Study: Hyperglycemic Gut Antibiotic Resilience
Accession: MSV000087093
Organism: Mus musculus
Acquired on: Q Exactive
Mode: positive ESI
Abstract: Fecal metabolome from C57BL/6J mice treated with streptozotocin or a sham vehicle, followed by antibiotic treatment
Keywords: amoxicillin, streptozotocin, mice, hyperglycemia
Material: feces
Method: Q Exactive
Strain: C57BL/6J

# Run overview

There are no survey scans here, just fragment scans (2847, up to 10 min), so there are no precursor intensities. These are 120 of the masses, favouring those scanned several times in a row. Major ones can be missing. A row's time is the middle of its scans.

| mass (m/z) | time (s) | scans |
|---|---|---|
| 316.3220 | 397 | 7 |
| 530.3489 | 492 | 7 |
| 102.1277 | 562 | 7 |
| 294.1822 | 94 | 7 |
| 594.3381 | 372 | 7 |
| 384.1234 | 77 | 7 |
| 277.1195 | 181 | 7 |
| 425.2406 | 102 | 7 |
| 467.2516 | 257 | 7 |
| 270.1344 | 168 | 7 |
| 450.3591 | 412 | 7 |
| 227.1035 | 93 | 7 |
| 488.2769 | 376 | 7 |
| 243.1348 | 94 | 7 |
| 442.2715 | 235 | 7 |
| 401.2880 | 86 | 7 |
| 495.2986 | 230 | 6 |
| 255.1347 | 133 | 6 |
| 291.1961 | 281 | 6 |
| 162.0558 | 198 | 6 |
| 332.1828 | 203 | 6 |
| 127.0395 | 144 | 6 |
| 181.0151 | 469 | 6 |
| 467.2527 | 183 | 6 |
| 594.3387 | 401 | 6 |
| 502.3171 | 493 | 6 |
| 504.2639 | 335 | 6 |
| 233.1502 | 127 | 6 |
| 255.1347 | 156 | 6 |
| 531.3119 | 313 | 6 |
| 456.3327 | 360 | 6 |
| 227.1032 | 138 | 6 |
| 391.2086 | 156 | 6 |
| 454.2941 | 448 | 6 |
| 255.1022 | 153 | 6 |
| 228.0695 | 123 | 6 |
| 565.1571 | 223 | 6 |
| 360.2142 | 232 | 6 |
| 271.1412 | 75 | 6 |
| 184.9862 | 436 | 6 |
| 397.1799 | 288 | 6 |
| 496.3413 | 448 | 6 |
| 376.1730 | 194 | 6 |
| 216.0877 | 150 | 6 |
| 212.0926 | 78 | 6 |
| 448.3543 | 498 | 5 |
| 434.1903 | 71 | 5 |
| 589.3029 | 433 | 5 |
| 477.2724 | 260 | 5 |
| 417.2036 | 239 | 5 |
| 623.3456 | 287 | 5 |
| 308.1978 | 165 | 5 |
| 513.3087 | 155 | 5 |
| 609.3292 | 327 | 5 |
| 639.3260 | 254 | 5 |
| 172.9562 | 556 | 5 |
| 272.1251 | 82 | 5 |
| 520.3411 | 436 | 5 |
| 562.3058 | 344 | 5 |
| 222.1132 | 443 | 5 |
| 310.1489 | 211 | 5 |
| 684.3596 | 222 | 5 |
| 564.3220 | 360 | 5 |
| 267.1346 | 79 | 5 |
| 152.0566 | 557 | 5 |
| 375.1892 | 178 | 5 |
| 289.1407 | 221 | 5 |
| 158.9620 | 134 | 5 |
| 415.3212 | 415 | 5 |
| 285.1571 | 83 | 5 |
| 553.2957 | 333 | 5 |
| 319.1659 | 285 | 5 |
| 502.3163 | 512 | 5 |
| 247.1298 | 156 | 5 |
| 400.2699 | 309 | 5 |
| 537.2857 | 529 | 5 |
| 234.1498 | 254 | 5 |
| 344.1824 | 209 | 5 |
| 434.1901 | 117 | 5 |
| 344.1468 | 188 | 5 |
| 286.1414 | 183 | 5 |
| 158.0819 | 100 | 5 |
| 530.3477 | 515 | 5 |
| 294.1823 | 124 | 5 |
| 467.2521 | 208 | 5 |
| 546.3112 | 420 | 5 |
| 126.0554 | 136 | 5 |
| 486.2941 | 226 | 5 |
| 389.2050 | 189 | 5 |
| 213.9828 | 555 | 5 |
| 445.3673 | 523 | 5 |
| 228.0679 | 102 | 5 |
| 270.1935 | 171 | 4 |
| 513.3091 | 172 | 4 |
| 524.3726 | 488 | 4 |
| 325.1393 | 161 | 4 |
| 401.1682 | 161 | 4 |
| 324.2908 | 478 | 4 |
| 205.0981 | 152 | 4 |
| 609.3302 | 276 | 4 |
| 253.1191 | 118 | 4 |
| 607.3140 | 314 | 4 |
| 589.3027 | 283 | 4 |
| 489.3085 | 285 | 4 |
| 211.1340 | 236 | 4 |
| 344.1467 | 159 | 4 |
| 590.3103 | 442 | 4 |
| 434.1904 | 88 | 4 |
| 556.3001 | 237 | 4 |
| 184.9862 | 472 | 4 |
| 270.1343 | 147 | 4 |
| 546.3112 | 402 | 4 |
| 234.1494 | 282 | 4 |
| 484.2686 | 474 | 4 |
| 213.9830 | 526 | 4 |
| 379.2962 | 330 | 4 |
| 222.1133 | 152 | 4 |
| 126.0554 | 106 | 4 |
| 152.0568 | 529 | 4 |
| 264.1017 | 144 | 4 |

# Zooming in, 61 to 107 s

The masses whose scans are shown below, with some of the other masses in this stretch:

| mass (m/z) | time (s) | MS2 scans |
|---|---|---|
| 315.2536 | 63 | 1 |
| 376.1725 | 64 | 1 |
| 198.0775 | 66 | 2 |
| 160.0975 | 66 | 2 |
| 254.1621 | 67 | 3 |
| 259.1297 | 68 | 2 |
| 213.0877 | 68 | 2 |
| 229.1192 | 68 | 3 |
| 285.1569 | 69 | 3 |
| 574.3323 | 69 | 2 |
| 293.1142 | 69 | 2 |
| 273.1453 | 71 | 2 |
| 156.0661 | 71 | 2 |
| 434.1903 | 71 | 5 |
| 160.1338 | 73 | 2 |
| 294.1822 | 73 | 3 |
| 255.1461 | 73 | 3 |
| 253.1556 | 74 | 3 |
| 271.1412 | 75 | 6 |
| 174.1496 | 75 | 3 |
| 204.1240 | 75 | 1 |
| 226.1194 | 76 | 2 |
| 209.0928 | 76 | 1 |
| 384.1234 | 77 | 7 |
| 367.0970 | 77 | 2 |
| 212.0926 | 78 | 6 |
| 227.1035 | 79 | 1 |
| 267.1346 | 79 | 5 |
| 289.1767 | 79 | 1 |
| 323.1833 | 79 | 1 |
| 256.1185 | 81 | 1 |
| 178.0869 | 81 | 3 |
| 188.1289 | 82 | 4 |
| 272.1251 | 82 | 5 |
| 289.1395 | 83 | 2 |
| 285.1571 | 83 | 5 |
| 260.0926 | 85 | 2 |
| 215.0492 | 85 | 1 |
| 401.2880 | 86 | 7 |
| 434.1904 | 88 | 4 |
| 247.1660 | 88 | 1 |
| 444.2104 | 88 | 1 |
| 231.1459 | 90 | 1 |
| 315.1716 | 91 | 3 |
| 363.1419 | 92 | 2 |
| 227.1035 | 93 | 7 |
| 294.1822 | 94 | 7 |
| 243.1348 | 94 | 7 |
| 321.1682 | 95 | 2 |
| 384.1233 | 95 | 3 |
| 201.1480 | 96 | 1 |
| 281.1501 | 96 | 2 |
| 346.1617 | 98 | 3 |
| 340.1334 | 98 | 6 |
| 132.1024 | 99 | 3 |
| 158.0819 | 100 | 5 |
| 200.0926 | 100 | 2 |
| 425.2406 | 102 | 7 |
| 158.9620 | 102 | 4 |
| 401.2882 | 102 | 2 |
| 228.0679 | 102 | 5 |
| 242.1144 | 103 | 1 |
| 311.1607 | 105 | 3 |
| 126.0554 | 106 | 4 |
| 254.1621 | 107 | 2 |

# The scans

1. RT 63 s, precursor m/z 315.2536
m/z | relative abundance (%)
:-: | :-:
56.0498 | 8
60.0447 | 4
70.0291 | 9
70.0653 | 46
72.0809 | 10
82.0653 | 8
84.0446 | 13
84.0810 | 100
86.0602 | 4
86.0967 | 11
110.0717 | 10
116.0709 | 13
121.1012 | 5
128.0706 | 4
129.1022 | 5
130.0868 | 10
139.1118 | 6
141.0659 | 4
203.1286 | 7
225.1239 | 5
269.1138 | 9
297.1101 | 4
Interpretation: Low-mass fragments fit 86.0967 C5H12N+, 84.0810 C5H10N+, 84.0446 C4H6NO+, 82.0653 C5H8N+, 72.0809 C4H10N+, 70.0653 C4H8N+, 70.0291 C3H4NO+, 56.0498 C3H6N+. Often a marker: 84.0810 (lysine or pipecolate immonium), 70.0653 (proline immonium); isomers are possible. Formula: undetermined. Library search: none.

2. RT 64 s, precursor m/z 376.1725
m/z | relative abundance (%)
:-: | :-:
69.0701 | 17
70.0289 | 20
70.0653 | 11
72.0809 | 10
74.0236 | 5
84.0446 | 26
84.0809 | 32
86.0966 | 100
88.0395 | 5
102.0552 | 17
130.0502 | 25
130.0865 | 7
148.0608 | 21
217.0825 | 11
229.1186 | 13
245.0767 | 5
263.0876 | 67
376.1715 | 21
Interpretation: Tentatively Ile-Asp-Glu, CCC(C)C(N)C(=O)NC(CC(=O)O)C(=O)NC(CCC(=O)O)C(=O)O or a related isomer (C15H25N3O8, [M+H]+). Likely class: Polypeptides.
Fragment ions: 69.0701 = C5H9+; 70.0289 = C3H4NO+; 70.0653 = C4H8N+; 72.0809 = C4H10N+; 74.0236 = C2H4NO2+; 84.0446 = C4H6NO+; 84.0809 = C5H10N+; 86.0966 = C5H12N+; 88.0395 = C3H6NO2+; 102.0552 = C4H8NO2+; 130.0502 = C5H8NO3+; 130.0865 = C6H12NO2+; 148.0608 = C5H10NO4+; 217.0825 = C8H13N2O5+; 229.1186 = C10H17N2O4+; 245.0767 = C9H13N2O6+; 263.0876 = C9H15N2O7+; 376.1715 = C15H26N3O8+ (precursor)
Chance of each structure for C15H25N3O8 [M+H]+: Ile-Asp-Glu, CCC(C)C(N)C(=O)NC(CC(=O)O)C(=O)NC(CCC(=O)O)C(=O)O (0.31); Leu-Asp-Glu, CC(C)CC(N)C(=O)NC(CC(=O)O)C(=O)NC(CCC(=O)O)C(=O)O (0.05); something else (0.64)

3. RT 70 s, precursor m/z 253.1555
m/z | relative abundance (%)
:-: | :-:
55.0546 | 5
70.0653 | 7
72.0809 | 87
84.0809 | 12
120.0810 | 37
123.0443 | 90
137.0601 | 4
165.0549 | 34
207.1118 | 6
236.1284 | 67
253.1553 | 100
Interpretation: [M+H]+ of C13H20N2O3; best candidate, uncertain: N-(4-aminobutyl)-3-(3,4-dihydroxyphenyl)propanimidic acid, NCCCCNC(=O)CCc1ccc(O)c(O)c1.
Fragment ions: 55.0546 = C4H7+; 70.0653 = C4H8N+; 72.0809 = C4H10N+; 84.0809 = C5H10N+; 120.0810 = C8H10N+; 123.0443 = C7H7O2+; 137.0601 = C8H9O2+; 165.0549 = C9H9O3+ (C4H12N2 lost); 236.1284 = C13H18NO3+ (NH3 lost); 253.1553 = C13H21N2O3+ (precursor)
Chance of each structure for C13H20N2O3 [M+H]+: N-(4-aminobutyl)-3-(3,4-dihydroxyphenyl)propanimidic acid, NCCCCNC(=O)CCc1ccc(O)c(O)c1 (0.53); something else (0.47)

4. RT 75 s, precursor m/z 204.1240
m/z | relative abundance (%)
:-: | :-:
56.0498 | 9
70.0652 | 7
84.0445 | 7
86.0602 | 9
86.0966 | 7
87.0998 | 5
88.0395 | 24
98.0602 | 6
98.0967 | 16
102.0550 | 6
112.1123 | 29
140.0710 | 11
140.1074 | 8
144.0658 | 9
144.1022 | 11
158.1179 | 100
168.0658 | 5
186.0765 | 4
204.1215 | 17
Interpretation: The ion is C9H18NO4+. Likely class: Carboxylic acids and derivatives.
Fragment ions: 56.0498 = C3H6N+; 70.0652 = C4H8N+; 84.0445 = C4H6NO+; 86.0602 = C4H8NO+; 86.0966 = C5H12N+; 88.0395 = C3H6NO2+; 98.0602 = C5H8NO+; 98.0967 = C6H12N+; 102.0550 = C4H8NO2+; 112.1123 = C7H14N+ (C2H4O4 lost); 140.0710 = C7H10NO2+; 140.1074 = C8H14NO+ (CH2O2 + H2O lost); 144.0658 = C6H10NO3+ (C3H8O lost); 144.1022 = C7H14NO2+ (C2H4O2 lost); 158.1179 = C8H16NO2+ (CH2O2 lost); 204.1215 = C9H18NO4+ (precursor)

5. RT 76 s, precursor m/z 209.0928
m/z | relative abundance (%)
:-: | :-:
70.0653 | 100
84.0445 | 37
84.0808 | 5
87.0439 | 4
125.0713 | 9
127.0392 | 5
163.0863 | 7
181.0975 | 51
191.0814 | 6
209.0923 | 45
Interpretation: The ion is C10H13N2O3+. Likely class: Carboxylic acids and derivatives.
Fragment ions: 70.0653 = C4H8N+; 84.0445 = C4H6NO+; 84.0808 = C5H10N+; 87.0439 = C4H7O2+; 125.0713 = C6H9N2O+ (C4H4O2 lost); 127.0392 = C6H7O3+ (C4H6N2 lost); 163.0863 = C9H11N2O+ (CH2O2 lost); 181.0975 = C9H13N2O2+ (CO lost); 191.0814 = C10H11N2O2+ (H2O lost); 209.0923 = C10H13N2O3+ (precursor)

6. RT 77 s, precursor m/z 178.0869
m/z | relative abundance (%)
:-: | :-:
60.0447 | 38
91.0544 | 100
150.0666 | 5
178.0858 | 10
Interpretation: The ion is C10H12NO2+. Likely class: Benzene and substituted derivatives.
Fragment ions: 60.0447 = C2H6NO+; 91.0544 = C7H7+ (C3H5NO2 lost); 178.0858 = C10H12NO2+ (precursor)
Chance of each structure for C10H11NO2 [M+H]+: benzylpenilloaldehyde, O=CCNC(=O)Cc1ccccc1 (0.06); N-formyl-N-methyl-2-phenylacetamide, CN(C=O)C(=O)Cc1ccccc1 (0.04); something else (0.90)

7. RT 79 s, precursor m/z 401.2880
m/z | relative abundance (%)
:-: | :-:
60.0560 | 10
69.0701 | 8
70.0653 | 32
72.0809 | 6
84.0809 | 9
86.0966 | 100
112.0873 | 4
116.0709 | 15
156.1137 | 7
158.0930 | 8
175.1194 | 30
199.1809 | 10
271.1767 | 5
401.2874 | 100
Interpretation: [M+H]+ of C18H36N6O4: isoleucylleucylarginine, CCC(C)C(N)C(=O)NC(CC(C)C)C(=O)NC(CCCN=C(N)N)C(=O)O, or an isomer much like it. Likely class: Polypeptides.
Fragment ions: 69.0701 = C5H9+; 70.0653 = C4H8N+; 72.0809 = C4H10N+; 84.0809 = C5H10N+; 86.0966 = C5H12N+; 112.0873 = C5H10N3+; 116.0709 = C5H10NO2+; 156.1137 = C7H14N3O+; 158.0930 = C6H12N3O2+; 175.1194 = C6H15N4O2+; 199.1809 = C11H23N2O+; 271.1767 = C12H23N4O3+; 401.2874 = C18H37N6O4+ (precursor)

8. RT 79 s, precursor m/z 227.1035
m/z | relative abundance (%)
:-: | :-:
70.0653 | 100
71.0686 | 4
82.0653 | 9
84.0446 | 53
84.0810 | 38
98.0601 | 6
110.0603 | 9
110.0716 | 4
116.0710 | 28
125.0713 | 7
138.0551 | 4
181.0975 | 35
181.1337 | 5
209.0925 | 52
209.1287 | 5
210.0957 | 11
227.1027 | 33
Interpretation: Tentatively Cyclo(Pro-Glu), O=C(O)CCC1NC(=O)C2CCCN2C1=O or a related isomer (C10H14N2O4, [M+H]+). Likely class: Carboxylic acids and derivatives.
Fragment ions: 70.0653 = C4H8N+; 82.0653 = C5H8N+; 84.0446 = C4H6NO+; 84.0810 = C5H10N+; 98.0601 = C5H8NO+; 110.0603 = C6H8NO+; 116.0710 = C5H10NO2+; 125.0713 = C6H9N2O+; 138.0551 = C7H8NO2+ (C3H7NO2 lost); 181.0975 = C9H13N2O2+ (CH2O2 lost); 209.0925 = C10H13N2O3+ (H2O lost); 227.1027 = C10H15N2O4+ (precursor)

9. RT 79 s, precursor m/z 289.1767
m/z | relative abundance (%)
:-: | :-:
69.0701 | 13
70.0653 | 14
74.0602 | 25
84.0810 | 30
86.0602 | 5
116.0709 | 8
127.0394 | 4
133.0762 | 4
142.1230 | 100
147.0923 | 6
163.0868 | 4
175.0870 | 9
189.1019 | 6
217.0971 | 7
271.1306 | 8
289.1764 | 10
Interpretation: Likely formula C13H24N2O5 ([M+H]+, ion C13H25N2O5+).
Fragment ions: 69.0701 = C5H9+; 70.0653 = C4H8N+; 74.0602 = C3H8NO+; 84.0810 = C5H10N+; 86.0602 = C4H8NO+; 116.0709 = C5H10NO2+; 127.0394 = C6H7O3+; 133.0762 = C8H9N2+; 142.1230 = C8H16NO+; 147.0923 = C9H11N2+; 175.0870 = C10H11N2O+; 189.1019 = C11H13N2O+; 289.1764 = C13H25N2O5+ (precursor)

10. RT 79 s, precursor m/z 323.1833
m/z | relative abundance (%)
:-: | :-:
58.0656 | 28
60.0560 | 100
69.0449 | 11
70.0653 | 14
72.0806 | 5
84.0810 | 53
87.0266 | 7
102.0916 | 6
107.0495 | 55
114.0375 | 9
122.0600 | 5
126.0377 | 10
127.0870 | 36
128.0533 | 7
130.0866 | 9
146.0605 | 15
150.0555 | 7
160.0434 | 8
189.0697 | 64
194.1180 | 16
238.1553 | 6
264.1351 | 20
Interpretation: Low-mass fragments fit 84.0810 C5H10N+, 70.0653 C4H8N+, 69.0449 C3H5N2+, 58.0656 C3H8N+. Often a marker: 84.0810 (lysine or pipecolate immonium); isomers are possible. Formula: undetermined. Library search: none.

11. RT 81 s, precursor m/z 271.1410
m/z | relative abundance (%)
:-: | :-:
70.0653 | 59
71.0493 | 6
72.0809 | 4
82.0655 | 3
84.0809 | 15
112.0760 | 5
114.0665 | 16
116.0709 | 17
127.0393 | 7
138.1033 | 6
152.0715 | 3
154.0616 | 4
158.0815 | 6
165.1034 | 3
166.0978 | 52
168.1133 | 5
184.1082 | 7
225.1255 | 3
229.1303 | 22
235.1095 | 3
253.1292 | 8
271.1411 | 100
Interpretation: Likely formula C11H18N4O4 ([M+H]+, ion C11H19N4O4+). Likely class: Carboxylic acids and derivatives.
Fragment ions: 70.0653 = C4H8N+; 71.0493 = C4H7O+; 72.0809 = C4H10N+; 82.0655 = C5H8N+; 84.0809 = C5H10N+; 112.0760 = C6H10NO+; 114.0665 = C4H8N3O+; 116.0709 = C5H10NO2+; 127.0393 = C6H7O3+; 138.1033 = C7H12N3+; 152.0715 = C8H10NO2+; 154.0616 = C6H8N3O2+; 158.0815 = C7H12NO3+; 165.1034 = C9H13N2O+; 166.0978 = C8H12N3O+; 168.1133 = C8H14N3O+; 184.1082 = C8H14N3O2+ (C3H5NO2 lost); 229.1303 = C9H17N4O3+ (C2H2O lost); 253.1292 = C11H17N4O3+ (H2O lost); 271.1411 = C11H19N4O4+ (precursor)
Chance of each structure for C11H18N4O4 [M+H]+: CC(=O)NC(CCCN=C1NC(=O)C(C)N1)C(=O)O (in silico) (0.19); something else (0.81)

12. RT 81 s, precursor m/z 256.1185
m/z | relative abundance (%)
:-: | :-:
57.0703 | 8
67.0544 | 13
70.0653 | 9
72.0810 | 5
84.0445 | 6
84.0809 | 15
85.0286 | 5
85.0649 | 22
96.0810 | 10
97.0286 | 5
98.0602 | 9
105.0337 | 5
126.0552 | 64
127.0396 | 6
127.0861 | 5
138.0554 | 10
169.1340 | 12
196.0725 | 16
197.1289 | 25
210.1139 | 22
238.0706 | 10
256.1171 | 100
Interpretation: The ion is C12H18NO5+.
Fragment ions: 57.0703 = C4H9+; 67.0544 = C5H7+; 70.0653 = C4H8N+; 72.0810 = C4H10N+; 84.0445 = C4H6NO+; 84.0809 = C5H10N+; 85.0286 = C4H5O2+; 85.0649 = C5H9O+; 96.0810 = C6H10N+; 97.0286 = C5H5O2+; 98.0602 = C5H8NO+; 105.0337 = C7H5O+; 126.0552 = C6H8NO2+; 127.0396 = C6H7O3+; 138.0554 = C7H8NO2+; 196.0725 = C10H12O4+•; 210.1139 = C11H16NO3+ (CH2O2 lost); 256.1171 = C12H18NO5+ (precursor)

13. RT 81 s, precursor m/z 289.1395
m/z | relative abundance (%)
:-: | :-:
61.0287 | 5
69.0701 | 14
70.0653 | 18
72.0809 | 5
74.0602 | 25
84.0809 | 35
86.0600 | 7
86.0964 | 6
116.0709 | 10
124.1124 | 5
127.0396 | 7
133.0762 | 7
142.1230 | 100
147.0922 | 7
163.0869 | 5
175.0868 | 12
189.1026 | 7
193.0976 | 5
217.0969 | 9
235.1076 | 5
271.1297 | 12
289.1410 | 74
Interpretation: Likely formula C12H20N2O6 ([M+H]+, ion C12H21N2O6+). Likely class: Diazines.
Fragment ions: 61.0287 = C2H5O2+; 69.0701 = C5H9+; 70.0653 = C4H8N+; 72.0809 = C4H10N+; 74.0602 = C3H8NO+; 84.0809 = C5H10N+; 86.0600 = C4H8NO+; 86.0964 = C5H12N+; 116.0709 = C5H10NO2+; 124.1124 = C8H14N+; 127.0396 = C6H7O3+; 133.0762 = C8H9N2+; 142.1230 = C8H16NO+; 147.0922 = C9H11N2+; 163.0869 = C9H11N2O+; 175.0868 = C10H11N2O+; 189.1026 = C11H13N2O+; 193.0976 = C10H13N2O2+; 217.0969 = C12H13N2O2+; 235.1076 = C12H15N2O3+ (3 H2O lost); 271.1297 = C12H19N2O5+ (H2O lost); 289.1410 = C12H21N2O6+ (precursor)

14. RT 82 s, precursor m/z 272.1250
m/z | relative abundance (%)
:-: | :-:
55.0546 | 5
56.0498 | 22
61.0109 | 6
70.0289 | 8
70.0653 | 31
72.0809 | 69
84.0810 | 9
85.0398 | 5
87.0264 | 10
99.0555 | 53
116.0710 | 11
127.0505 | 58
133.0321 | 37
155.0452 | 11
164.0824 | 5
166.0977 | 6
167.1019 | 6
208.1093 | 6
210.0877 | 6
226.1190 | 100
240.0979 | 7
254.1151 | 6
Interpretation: Likely formula C11H17N3O5 ([M+H]+, ion C11H18N3O5+). Likely class: Carboxylic acids and derivatives.
Fragment ions: 55.0546 = C4H7+; 56.0498 = C3H6N+; 70.0289 = C3H4NO+; 70.0653 = C4H8N+; 72.0809 = C4H10N+; 84.0810 = C5H10N+; 85.0398 = C3H5N2O+; 99.0555 = C4H7N2O+; 116.0710 = C5H10NO2+; 127.0505 = C5H7N2O2+; 155.0452 = C6H7N2O3+; 164.0824 = C8H10N3O+; 166.0977 = C8H12N3O+; 208.1093 = C10H14N3O2+ (CH2O2 + H2O lost); 210.0877 = C9H12N3O3+ (C2H6O2 lost); 226.1190 = C10H16N3O3+ (CH2O2 lost); 240.0979 = C10H14N3O4+ (CH4O lost); 254.1151 = C11H16N3O4+ (H2O lost)

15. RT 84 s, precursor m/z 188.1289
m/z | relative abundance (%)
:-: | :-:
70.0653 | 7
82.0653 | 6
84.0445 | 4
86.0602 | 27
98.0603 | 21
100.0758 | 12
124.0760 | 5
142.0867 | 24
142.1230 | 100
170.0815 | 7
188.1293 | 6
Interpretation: Likely formula C9H17NO3 ([M+H]+, ion C9H18NO3+). Likely class: Carboxylic acids and derivatives.
Fragment ions: 70.0653 = C4H8N+; 82.0653 = C5H8N+; 84.0445 = C4H6NO+; 86.0602 = C4H8NO+; 98.0603 = C5H8NO+ (C4H10O2 lost); 100.0758 = C5H10NO+ (C4H8O2 lost); 124.0760 = C7H10NO+; 142.0867 = C7H12NO2+ (C2H6O lost); 142.1230 = C8H16NO+ (CH2O2 lost); 188.1293 = C9H18NO3+ (precursor)
Chance of each structure for C9H17NO3 [M+H]+: 4-methyl-2-(2-oxopropylamino)pentanoic acid, CC(=O)CNC(CC(C)C)C(=O)O (0.20); 3-methyl-2-(2-oxopropylamino)pentanoic acid, CCC(C)C(NCC(C)=O)C(=O)O (0.05); something else (0.75)

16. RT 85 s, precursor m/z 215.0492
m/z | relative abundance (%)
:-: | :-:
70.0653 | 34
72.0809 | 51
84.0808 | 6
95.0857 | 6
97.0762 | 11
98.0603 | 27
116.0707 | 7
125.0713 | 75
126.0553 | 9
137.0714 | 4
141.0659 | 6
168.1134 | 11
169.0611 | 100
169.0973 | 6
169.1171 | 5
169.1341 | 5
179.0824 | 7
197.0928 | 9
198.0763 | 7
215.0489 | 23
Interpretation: Ion formula probably C8H11N2O3S+. The call may need more than this one scan.
Fragment ions: 70.0653 = C4H8N+; 84.0808 = C5H10N+; 95.0857 = C7H11+; 97.0762 = C5H9N2+; 98.0603 = C5H8NO+; 116.0707 = C5H10NO2+ (C3HNOS lost); 125.0713 = C6H9N2O+ (C2H2O2S lost); 126.0553 = C6H8NO2+ (C2H3NOS lost); 137.0714 = C7H9N2O+ (CH2O2S lost); 141.0659 = C6H9N2O2+ (C2H2OS lost); 169.0611 = C7H9N2O3+ (CH2S lost); 215.0489 = C8H11N2O3S+ (precursor)

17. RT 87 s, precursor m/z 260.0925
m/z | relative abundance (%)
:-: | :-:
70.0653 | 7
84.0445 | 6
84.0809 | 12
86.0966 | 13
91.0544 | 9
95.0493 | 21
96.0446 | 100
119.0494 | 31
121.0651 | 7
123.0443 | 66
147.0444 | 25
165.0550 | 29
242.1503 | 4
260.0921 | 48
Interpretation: Likely formula C14H14NO4 ([M]+, ion C14H14NO4+).
Fragment ions: 70.0653 = C4H8N+; 84.0445 = C4H6NO+; 91.0544 = C7H7+; 95.0493 = C6H7O+; 96.0446 = C5H6NO+; 119.0494 = C8H7O+; 121.0651 = C8H9O+; 123.0443 = C7H7O2+; 147.0444 = C9H7O2+; 165.0550 = C9H9O3+ (C5H5NO lost); 260.0921 = C14H14NO4+ (precursor)
Chance of each structure for C14H14NO4 [M]+: O=C(O)C(Cc1ccc(O)cc1)[n+]1cccc(O)c1 (in silico) (0.22); something else (0.78)

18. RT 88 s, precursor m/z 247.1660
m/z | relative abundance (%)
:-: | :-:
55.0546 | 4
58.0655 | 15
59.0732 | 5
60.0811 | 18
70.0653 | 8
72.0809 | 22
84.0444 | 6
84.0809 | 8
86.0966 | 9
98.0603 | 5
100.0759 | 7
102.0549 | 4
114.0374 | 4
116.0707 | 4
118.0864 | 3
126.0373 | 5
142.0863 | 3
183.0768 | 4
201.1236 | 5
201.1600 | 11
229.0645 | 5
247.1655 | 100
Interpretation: Ion formula probably C11H23N2O4+.
Fragment ions: 55.0546 = C4H7+; 58.0655 = C3H8N+; 60.0811 = C3H10N+; 70.0653 = C4H8N+; 72.0809 = C4H10N+; 84.0444 = C4H6NO+; 84.0809 = C5H10N+; 86.0966 = C5H12N+; 98.0603 = C5H8NO+; 100.0759 = C5H10NO+; 102.0549 = C4H8NO2+; 116.0707 = C5H10NO2+; 118.0864 = C5H12NO2+; 142.0863 = C7H12NO2+; 201.1236 = C9H17N2O3+ (C2H6O lost); 201.1600 = C10H21N2O2+ (CH2O2 lost); 247.1655 = C11H23N2O4+ (precursor)
Chance of each structure for C11H22N2O4 [M+H]+: Lapstatin, CC(C)C(NC(=O)C(O)C(N)C(C)C)C(=O)O (0.12); something else (0.88)

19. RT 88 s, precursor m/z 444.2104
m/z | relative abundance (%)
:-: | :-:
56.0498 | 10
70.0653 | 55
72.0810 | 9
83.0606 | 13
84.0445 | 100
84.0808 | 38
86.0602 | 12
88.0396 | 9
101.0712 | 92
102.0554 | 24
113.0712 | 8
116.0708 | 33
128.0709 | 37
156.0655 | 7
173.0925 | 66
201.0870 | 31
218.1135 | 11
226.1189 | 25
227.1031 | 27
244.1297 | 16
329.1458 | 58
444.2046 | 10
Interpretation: Likely formula C18H29N5O8 ([M+H]+, ion C18H30N5O8+).
Fragment ions: 56.0498 = C3H6N+; 70.0653 = C4H8N+; 72.0810 = C4H10N+; 83.0606 = C4H7N2+; 84.0445 = C4H6NO+; 84.0808 = C5H10N+; 86.0602 = C4H8NO+; 88.0396 = C3H6NO2+; 101.0712 = C4H9N2O+; 102.0554 = C4H8NO2+; 113.0712 = C5H9N2O+; 116.0708 = C5H10NO2+; 128.0709 = C6H10NO2+; 156.0655 = C7H10NO3+; 173.0925 = C7H13N2O3+; 201.0870 = C8H13N2O4+; 218.1135 = C8H16N3O4+; 226.1189 = C10H16N3O3+; 227.1031 = C10H15N2O4+; 244.1297 = C10H18N3O4+; 329.1458 = C13H21N4O6+; 444.2046 = C18H30N5O8+ (precursor)

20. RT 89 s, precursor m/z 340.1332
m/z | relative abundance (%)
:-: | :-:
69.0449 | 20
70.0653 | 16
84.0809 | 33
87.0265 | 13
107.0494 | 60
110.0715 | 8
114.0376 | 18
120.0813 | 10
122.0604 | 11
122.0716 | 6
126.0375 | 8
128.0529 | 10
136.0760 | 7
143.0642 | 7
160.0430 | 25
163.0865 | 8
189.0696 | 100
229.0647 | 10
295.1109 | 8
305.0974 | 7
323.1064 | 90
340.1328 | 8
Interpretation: [M+H]+ of C15H21N3O4S; best candidate, uncertain: CC1(C)SC(CNC(=O)C(N)c2ccc(O)cc2)NC1C(=O)O. Likely class: Carboxylic acids and derivatives.
Fragment ions: 69.0449 = C3H5N2+; 70.0653 = C4H8N+; 84.0809 = C5H10N+; 87.0265 = C4H7S+; 107.0494 = C7H7O+; 110.0715 = C5H8N3+; 114.0376 = C5H8NS+; 120.0813 = C8H10N+; 122.0604 = C7H8NO+; 122.0716 = C6H8N3+; 126.0375 = C6H8NS+; 128.0529 = C6H10NS+; 136.0760 = C8H10NO+; 143.0642 = C6H11N2S+; 160.0430 = C6H10NO2S+; 163.0865 = C9H11N2O+; 189.0696 = C7H13N2O2S+; 229.0647 = C9H13N2O3S+; 295.1109 = C14H19N2O3S+ (CH3NO lost); 305.0974 = C15H17N2O3S+ (H2O + NH3 lost); 323.1064 = C15H19N2O4S+ (NH3 lost); 340.1328 = C15H22N3O4S+ (precursor)
Chance of each structure for C15H21N3O4S [M+H]+: CC1(C)SC(CNC(=O)C(N)c2ccc(O)cc2)NC1C(=O)O (0.67); something else (0.33)

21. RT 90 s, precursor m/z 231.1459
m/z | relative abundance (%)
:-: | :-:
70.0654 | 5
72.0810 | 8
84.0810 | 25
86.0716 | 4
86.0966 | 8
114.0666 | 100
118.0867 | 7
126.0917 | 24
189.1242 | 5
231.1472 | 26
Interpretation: Likely formula C9H18N4O3 ([M+H]+, ion C9H19N4O3+). Likely class: Carboxylic acids and derivatives.
Fragment ions: 70.0654 = C4H8N+; 72.0810 = C4H10N+; 84.0810 = C5H10N+; 86.0716 = C3H8N3+; 86.0966 = C5H12N+; 114.0666 = C4H8N3O+; 118.0867 = C5H12NO2+; 126.0917 = C7H12NO+; 189.1242 = C8H17N2O3+ (CH2N2 lost); 231.1472 = C9H19N4O3+ (precursor)

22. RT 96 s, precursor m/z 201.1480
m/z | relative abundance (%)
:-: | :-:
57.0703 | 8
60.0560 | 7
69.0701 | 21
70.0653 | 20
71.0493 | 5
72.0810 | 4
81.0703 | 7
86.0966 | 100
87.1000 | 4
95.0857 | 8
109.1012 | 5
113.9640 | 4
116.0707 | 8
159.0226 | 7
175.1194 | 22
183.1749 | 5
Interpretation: Low-mass fragments fit 95.0857 C7H11+, 81.0703 C6H9+, 69.0701 C5H9+, 57.0703 C4H9+. Formula: undetermined. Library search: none.

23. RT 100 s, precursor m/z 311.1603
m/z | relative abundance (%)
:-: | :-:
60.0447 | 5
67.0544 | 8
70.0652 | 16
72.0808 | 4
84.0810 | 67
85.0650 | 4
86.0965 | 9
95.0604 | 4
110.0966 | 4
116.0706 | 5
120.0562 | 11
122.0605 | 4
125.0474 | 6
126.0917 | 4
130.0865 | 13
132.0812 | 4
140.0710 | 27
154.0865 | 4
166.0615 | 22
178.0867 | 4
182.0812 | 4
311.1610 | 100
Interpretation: Likely formula C15H22N2O5 ([M+H]+, ion C15H23N2O5+). Likely class: Carboxylic acids and derivatives. This scan alone may not settle the call.
Fragment ions: 60.0447 = C2H6NO+; 67.0544 = C5H7+; 70.0652 = C4H8N+; 72.0808 = C4H10N+; 84.0810 = C5H10N+; 85.0650 = C5H9O+; 86.0965 = C5H12N+; 95.0604 = C5H7N2+; 110.0966 = C7H12N+; 116.0706 = C5H10NO2+; 122.0605 = C7H8NO+; 126.0917 = C7H12NO+; 130.0865 = C6H12NO2+; 132.0812 = C9H10N+; 140.0710 = C7H10NO2+; 154.0865 = C8H12NO2+; 178.0867 = C10H12NO2+; 182.0812 = C9H12NO3+; 311.1610 = C15H23N2O5+ (precursor)

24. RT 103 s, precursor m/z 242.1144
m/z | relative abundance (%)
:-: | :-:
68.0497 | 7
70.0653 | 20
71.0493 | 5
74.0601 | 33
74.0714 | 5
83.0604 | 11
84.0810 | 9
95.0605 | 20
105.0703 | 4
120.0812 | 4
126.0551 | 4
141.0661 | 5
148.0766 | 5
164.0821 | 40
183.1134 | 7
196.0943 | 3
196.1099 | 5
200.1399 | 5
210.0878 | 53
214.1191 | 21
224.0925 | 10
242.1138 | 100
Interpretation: Likely formula C10H15N3O4 ([M+H]+, ion C10H16N3O4+). Likely class: Carboxylic acids and derivatives.
Fragment ions: 68.0497 = C4H6N+; 70.0653 = C4H8N+; 71.0493 = C4H7O+; 74.0601 = C3H8NO+; 83.0604 = C4H7N2+; 84.0810 = C5H10N+; 95.0605 = C5H7N2+; 105.0703 = C8H9+; 120.0812 = C8H10N+; 126.0551 = C6H8NO2+; 141.0661 = C6H9N2O2+; 148.0766 = C9H10NO+ (CH6N2O3 lost); 164.0821 = C8H10N3O+ (C2H6O3 lost); 183.1134 = C9H15N2O2+ (CHNO2 lost); 210.0878 = C9H12N3O3+ (CH4O lost); 214.1191 = C9H16N3O3+ (CO lost); 242.1138 = C10H16N3O4+ (precursor)
Chance of each structure for C10H15N3O4 [M+H]+: COCC(NC(=O)C1CCCN1C#N)C(=O)O (in silico) (0.08); 2-imino-3-methylene-5-(carboxy-threoninyl)pyrrolidine, C=C1CC(C(=O)NC(C(=O)O)C(C)O)NC1=N (0.04); something else (0.88)

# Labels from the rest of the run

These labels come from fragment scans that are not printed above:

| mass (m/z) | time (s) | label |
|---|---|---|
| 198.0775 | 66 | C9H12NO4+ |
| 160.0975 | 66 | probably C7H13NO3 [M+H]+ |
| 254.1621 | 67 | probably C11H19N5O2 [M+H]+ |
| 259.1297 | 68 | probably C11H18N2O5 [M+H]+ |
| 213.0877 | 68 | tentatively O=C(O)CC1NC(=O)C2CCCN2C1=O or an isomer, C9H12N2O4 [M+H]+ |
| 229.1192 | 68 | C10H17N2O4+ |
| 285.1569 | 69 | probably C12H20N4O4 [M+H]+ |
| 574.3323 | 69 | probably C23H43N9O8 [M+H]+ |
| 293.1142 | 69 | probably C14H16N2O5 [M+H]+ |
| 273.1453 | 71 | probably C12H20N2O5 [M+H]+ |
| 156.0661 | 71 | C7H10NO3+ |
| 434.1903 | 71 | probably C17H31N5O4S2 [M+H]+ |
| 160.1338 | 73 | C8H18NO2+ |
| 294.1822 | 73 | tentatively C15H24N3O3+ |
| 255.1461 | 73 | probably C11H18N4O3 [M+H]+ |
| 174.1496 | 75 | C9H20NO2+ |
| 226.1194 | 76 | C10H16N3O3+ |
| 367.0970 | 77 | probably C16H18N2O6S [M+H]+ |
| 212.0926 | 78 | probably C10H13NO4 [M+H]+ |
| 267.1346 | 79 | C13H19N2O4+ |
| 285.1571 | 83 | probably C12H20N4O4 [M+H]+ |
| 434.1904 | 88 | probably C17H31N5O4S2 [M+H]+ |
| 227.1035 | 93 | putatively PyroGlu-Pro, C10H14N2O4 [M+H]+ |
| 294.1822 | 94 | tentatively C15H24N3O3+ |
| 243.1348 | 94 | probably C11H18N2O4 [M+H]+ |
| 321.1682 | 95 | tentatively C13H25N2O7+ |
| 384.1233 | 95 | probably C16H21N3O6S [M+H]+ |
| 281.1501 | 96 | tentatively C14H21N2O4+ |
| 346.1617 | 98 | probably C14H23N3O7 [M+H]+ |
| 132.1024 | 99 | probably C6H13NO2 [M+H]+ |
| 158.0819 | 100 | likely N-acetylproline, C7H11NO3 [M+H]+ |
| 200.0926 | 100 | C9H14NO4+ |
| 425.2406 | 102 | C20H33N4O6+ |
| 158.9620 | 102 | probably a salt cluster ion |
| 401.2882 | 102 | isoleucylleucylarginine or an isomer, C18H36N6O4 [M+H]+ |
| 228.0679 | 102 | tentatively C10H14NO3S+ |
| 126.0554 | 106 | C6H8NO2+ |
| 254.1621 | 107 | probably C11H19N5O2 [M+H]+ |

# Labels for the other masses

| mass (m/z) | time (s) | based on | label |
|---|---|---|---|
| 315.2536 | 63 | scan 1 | unknown |
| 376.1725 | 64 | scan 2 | tentatively Ile-Asp-Glu or an isomer, C15H25N3O8 [M+H]+ |
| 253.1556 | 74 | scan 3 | tentatively N-(4-aminobutyl)-3-(3,4-dihydroxyphenyl)propanimidic acid, C13H20N2O3 [M+H]+ |
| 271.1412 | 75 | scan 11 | probably C11H18N4O4 [M+H]+ |
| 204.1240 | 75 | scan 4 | C9H18NO4+ |
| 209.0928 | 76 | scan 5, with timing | probably [M+H-H2O]+ of the molecule that gives 227.1035 (tentatively Cyclo(Pro-Glu) or an isomer) |
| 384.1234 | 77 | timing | probably [M+NH4]+ of the molecule that gives 367.0970 (C16H18N2O6S) |
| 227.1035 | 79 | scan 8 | tentatively Cyclo(Pro-Glu) or an isomer, C10H14N2O4 [M+H]+ |
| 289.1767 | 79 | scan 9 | probably C13H24N2O5 [M+H]+ |
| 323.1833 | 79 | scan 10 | unknown |
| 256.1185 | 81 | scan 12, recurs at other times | C12H18NO5+ (perhaps background, or a peak's tail) |
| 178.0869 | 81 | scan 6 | C10H12NO2+ |
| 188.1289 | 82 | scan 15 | probably C9H17NO3 [M+H]+ |
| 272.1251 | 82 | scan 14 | probably C11H17N3O5 [M+H]+ |
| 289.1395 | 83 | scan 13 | probably C12H20N2O6 [M+H]+ |
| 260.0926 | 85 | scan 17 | probably C14H14NO4 [M]+ |
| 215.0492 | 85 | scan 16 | tentatively C8H11N2O3S+ |
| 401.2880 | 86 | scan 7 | isoleucylleucylarginine or an isomer, C18H36N6O4 [M+H]+ |
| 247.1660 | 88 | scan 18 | tentatively C11H23N2O4+ |
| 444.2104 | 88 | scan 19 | probably C18H29N5O8 [M+H]+ |
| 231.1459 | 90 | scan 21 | probably C9H18N4O3 [M+H]+ |
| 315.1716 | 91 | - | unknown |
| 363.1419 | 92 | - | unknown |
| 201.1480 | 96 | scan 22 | unknown |
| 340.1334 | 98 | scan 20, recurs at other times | tentatively CC1(C)SC(CNC(=O)C(N)c2ccc(O)cc2)NC1C(=O)O, C15H21N3O4S [M+H]+ (perhaps background, or a peak's tail) |
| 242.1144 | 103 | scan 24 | probably C10H15N3O4 [M+H]+ |
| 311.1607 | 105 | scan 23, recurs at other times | probably C15H22N2O5 [M+H]+ (perhaps background, or a peak's tail) |

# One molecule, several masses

- At 77 s, 2 masses probably come from one molecule, C16H18N2O6S: 367.0970 [M+H]+ and 384.1234 [M+NH4]+.
- At 79 s, 2 masses probably come from one molecule, tentatively Cyclo(Pro-Glu) or an isomer (C10H14N2O4): 227.1035 [M+H]+ and 209.0928 [M+H-H2O]+.